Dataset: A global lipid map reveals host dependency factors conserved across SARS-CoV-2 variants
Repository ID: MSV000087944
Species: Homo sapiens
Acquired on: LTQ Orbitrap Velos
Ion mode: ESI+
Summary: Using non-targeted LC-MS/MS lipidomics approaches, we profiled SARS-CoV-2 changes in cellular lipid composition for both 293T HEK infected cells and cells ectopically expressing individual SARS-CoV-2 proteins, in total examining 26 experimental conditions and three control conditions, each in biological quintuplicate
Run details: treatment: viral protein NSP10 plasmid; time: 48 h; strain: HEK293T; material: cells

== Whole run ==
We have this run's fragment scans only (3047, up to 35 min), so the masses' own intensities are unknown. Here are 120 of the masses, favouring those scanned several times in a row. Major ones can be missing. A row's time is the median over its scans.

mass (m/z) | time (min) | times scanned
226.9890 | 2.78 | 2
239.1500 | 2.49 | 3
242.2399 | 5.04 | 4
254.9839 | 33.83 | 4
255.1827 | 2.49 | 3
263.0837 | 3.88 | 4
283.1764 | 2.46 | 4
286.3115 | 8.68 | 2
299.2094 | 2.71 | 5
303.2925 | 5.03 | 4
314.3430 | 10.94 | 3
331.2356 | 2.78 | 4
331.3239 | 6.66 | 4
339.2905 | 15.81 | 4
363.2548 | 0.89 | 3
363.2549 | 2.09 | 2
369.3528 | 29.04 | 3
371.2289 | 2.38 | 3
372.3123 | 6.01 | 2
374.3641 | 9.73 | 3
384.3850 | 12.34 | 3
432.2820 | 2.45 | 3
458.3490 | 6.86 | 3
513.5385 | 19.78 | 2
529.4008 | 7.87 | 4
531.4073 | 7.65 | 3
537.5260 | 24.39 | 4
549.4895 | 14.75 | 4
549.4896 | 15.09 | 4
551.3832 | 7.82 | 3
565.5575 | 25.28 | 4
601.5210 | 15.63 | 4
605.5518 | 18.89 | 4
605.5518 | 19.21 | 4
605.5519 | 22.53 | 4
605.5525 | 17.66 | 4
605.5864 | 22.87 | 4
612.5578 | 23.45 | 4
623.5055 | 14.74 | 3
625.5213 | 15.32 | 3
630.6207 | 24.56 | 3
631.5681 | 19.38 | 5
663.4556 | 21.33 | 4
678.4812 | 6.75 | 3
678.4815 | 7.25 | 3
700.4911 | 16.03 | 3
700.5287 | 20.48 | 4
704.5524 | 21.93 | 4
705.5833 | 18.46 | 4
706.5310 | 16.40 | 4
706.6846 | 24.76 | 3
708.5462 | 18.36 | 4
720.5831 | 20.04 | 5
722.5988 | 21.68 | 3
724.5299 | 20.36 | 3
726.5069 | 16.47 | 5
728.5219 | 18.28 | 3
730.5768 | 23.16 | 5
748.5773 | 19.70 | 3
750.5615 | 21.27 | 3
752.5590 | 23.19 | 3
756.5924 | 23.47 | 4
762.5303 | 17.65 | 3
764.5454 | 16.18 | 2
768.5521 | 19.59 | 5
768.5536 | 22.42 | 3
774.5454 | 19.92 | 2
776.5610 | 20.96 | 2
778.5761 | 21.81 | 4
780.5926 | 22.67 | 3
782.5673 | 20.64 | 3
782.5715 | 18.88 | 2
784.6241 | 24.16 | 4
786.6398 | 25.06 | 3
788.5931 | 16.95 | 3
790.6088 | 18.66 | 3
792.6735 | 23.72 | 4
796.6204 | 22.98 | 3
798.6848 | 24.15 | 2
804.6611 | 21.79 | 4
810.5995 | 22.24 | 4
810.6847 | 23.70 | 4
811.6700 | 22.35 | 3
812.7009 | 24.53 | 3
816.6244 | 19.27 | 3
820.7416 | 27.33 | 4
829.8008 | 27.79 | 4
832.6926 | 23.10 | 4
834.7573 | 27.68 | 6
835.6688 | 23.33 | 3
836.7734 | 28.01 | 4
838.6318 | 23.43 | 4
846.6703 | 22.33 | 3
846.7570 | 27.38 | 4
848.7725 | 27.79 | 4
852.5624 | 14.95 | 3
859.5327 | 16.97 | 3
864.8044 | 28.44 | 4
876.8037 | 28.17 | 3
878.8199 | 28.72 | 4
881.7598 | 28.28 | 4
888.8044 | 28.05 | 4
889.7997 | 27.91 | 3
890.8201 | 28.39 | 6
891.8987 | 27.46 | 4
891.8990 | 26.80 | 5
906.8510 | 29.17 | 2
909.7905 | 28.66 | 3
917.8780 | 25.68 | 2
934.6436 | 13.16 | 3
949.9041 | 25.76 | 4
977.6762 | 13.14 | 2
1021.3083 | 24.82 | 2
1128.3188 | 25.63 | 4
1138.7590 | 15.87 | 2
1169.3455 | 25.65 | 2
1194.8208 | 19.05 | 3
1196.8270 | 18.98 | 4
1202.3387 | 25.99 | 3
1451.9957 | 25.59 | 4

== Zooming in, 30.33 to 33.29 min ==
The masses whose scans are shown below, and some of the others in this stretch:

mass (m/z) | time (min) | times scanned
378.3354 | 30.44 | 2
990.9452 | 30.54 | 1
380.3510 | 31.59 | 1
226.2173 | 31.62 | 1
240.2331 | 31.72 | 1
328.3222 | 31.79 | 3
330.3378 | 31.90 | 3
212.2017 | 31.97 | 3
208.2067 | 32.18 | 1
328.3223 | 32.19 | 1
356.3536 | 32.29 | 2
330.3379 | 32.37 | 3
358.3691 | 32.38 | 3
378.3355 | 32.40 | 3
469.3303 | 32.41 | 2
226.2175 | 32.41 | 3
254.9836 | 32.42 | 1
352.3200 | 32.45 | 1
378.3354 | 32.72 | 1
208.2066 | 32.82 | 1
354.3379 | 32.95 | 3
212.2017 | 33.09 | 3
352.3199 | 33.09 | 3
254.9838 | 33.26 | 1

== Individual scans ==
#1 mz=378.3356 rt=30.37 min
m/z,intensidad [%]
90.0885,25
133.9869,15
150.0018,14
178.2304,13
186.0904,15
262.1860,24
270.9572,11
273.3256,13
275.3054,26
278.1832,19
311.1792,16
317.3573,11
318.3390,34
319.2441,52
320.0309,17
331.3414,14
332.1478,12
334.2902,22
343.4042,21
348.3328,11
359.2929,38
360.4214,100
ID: Ion formula C22H45NNaO2+; adduct and structure open. This ion alone may not settle the call. Much of the strong signal is not assigned to this ion.

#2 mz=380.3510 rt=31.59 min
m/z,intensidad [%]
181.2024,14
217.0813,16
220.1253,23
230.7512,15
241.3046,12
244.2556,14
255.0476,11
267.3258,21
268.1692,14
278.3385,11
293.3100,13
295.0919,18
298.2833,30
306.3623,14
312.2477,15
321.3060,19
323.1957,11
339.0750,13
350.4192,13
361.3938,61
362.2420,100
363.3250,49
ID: Tentative composition C22H47NNaO2+. This ion alone may not settle the call.

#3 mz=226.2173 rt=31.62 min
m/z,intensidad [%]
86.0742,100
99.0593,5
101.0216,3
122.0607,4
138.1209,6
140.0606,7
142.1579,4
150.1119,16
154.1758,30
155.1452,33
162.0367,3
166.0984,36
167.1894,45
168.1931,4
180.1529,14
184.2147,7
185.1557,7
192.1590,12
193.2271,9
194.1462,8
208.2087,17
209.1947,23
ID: Tentative composition C14H28NO+. Much of the strong signal is not assigned to this ion.

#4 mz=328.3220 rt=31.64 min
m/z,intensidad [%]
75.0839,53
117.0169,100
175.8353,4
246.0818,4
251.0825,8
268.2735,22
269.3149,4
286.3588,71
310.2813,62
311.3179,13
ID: Tentative composition C20H42NO2+. Much of the strong signal is not assigned to this ion.

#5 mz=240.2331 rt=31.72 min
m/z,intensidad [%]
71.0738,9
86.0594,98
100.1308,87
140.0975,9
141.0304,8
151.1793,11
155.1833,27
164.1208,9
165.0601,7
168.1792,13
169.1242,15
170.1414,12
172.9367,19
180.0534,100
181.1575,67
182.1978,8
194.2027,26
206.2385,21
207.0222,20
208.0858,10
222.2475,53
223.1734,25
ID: Tentative composition C15H30NO+. This scan alone may not settle the call. Much of the strong signal is not assigned to this ion.

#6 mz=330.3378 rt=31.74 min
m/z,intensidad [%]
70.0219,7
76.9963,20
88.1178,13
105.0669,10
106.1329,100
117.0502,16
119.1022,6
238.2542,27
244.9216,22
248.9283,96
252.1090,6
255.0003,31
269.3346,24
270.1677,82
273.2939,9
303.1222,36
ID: Tentative composition C20H44NO2+. Much of the strong signal is not assigned to this ion.

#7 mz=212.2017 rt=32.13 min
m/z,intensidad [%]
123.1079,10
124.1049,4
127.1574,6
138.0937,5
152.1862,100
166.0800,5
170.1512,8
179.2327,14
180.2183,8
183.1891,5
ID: Tentative composition C13H26NO+. This scan alone may not settle the call. Much of the strong signal is not assigned to this ion.

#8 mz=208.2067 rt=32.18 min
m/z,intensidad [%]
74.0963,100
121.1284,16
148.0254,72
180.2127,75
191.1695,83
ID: C14H26N+; most likely C14H25N as [M+H]+. No structure assigned.

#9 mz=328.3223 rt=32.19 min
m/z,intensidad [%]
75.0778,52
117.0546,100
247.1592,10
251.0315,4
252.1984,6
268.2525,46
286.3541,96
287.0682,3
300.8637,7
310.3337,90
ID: Tentative composition C20H42NO2+. Much of the strong signal is not assigned to this ion.

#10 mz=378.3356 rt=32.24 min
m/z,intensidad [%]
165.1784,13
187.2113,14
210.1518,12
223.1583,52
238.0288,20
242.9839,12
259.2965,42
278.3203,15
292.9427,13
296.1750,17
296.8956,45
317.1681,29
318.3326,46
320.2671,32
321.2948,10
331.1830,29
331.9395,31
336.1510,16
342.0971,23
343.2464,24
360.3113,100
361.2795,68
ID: Ion formula C22H45NNaO2+; adduct and structure open. This ion alone may not settle the call. Much of the strong signal is not assigned to this ion.

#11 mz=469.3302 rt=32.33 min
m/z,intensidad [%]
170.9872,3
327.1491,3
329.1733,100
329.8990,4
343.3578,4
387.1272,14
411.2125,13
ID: C28H46NaO4+; most likely C28H46O4 as [M+Na]+. No structure assigned. This scan alone may not settle the call.
Assigned peaks: 329.1733: C18H26NaO4+

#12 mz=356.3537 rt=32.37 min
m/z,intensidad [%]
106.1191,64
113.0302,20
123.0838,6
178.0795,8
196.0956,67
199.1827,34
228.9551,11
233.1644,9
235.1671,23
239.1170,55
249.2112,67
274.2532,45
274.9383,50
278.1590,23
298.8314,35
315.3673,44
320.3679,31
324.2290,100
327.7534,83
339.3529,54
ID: Tentative composition C22H46NO2+. Much of the strong signal is not assigned to this ion.

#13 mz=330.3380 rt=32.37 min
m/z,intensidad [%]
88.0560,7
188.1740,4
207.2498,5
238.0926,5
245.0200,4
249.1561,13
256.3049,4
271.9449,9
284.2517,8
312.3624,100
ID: Tentative composition C20H44NO2+. Much of the strong signal is not assigned to this ion.

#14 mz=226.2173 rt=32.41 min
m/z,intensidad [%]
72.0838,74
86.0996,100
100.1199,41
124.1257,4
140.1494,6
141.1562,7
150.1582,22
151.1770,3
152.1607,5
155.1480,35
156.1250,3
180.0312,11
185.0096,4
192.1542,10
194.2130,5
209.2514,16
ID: Tentative composition C14H28NO+. This scan alone may not settle the call. Much of the strong signal is not assigned to this ion.

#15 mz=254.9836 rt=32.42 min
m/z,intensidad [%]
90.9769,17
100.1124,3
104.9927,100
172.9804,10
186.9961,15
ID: Probably not a sample metabolite as such: salt cluster ion, C5H7O6Na4+.

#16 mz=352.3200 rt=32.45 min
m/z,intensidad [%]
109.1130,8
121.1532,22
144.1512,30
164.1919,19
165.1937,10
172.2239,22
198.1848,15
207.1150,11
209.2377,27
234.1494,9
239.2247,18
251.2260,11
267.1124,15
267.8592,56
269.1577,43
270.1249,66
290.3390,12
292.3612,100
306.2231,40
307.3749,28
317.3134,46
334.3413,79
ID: Tentative composition C20H43NNaO2+. This ion alone may not settle the call. Much of the strong signal is not assigned to this ion.

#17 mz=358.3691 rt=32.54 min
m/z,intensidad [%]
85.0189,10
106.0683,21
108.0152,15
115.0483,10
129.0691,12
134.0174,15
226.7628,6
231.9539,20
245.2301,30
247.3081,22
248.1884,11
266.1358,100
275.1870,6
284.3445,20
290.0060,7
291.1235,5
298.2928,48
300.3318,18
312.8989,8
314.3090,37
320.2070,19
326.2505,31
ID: Tentative composition C22H48NO2+.

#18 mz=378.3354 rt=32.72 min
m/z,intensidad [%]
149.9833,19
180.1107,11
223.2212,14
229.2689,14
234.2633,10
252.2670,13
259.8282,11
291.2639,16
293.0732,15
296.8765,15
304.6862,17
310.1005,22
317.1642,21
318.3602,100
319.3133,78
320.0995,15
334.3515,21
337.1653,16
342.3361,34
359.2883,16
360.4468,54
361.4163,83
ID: Tentative composition C22H45NNaO2+. This ion alone may not settle the call. Much of the strong signal is not assigned to this ion.

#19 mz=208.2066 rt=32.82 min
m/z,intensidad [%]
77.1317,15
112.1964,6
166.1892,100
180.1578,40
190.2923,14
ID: Ion formula C14H26N+; adduct and structure open. Much of the strong signal is not assigned to this ion.

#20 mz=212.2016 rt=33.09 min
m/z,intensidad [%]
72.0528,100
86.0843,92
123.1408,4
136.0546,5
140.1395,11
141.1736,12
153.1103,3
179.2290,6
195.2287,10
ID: Tentative composition C13H26NO+. This scan alone may not settle the call. Much of the strong signal is not assigned to this ion.

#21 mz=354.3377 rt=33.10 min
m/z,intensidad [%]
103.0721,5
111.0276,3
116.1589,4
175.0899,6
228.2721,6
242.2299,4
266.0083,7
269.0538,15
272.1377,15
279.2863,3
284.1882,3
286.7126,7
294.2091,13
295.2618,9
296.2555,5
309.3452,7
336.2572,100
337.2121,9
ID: Tentative composition C22H44NO2+. This scan alone may not settle the call. Much of the strong signal is not assigned to this ion.

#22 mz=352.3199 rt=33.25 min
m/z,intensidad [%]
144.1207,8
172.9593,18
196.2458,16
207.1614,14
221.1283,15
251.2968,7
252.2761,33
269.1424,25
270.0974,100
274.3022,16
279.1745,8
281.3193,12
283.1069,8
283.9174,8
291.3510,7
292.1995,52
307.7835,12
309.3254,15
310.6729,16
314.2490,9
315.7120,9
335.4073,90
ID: Tentative composition C20H43NNaO2+. This ion alone may not settle the call. Much of the strong signal is not assigned to this ion.

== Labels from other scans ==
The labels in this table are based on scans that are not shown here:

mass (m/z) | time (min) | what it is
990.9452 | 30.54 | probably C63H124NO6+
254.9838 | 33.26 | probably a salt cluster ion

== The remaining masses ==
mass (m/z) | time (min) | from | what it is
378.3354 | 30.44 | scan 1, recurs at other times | probably C22H45NNaO2+ (the spectrum may be mixed) (perhaps background, or a peak's tail)
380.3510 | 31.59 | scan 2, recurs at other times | tentatively C22H47NNaO2+ (perhaps background, or a peak's tail)
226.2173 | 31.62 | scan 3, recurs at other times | tentatively C14H28NO+ (the spectrum may be mixed) (perhaps background, or a peak's tail)
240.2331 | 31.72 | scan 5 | tentatively C15H30NO+ (the spectrum may be mixed)
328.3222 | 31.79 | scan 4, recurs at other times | tentatively C20H42NO2+ (the spectrum may be mixed) (perhaps background, or a peak's tail)
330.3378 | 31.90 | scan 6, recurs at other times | tentatively C20H44NO2+ (the spectrum may be mixed) (perhaps background, or a peak's tail)
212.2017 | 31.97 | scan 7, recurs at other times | tentatively C13H26NO+ (the spectrum may be mixed) (perhaps background, or a peak's tail)
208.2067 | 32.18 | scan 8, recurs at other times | probably C14H25N [M+H]+ (perhaps background, or a peak's tail)
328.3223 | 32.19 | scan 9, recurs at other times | tentatively C20H42NO2+ (the spectrum may be mixed) (perhaps background, or a peak's tail)
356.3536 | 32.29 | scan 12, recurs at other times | tentatively C22H46NO2+ (the spectrum may be mixed) (perhaps background, or a peak's tail)
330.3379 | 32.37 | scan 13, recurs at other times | tentatively C20H44NO2+ (the spectrum may be mixed) (perhaps background, or a peak's tail)
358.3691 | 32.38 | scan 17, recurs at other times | tentatively C22H48NO2+ (perhaps background, or a peak's tail)
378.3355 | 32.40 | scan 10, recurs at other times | probably C22H45NNaO2+ (the spectrum may be mixed) (perhaps background, or a peak's tail)
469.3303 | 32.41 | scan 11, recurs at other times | probably C28H46O4 [M+Na]+ (perhaps background, or a peak's tail)
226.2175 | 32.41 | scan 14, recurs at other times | tentatively C14H28NO+ (the spectrum may be mixed) (perhaps background, or a peak's tail)
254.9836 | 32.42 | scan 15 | probably a salt cluster ion
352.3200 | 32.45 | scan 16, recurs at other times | tentatively C20H43NNaO2+ (the spectrum may be mixed) (perhaps background, or a peak's tail)
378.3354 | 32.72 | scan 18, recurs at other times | tentatively C22H45NNaO2+ (the spectrum may be mixed) (perhaps background, or a peak's tail)
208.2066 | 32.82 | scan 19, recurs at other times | probably C14H26N+ (the spectrum may be mixed) (perhaps background, or a peak's tail)
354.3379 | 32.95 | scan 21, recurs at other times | tentatively C22H44NO2+ (the spectrum may be mixed) (perhaps background, or a peak's tail)
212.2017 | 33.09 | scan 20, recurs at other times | tentatively C13H26NO+ (the spectrum may be mixed) (perhaps background, or a peak's tail)
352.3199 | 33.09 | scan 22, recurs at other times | tentatively C20H43NNaO2+ (the spectrum may be mixed) (perhaps background, or a peak's tail)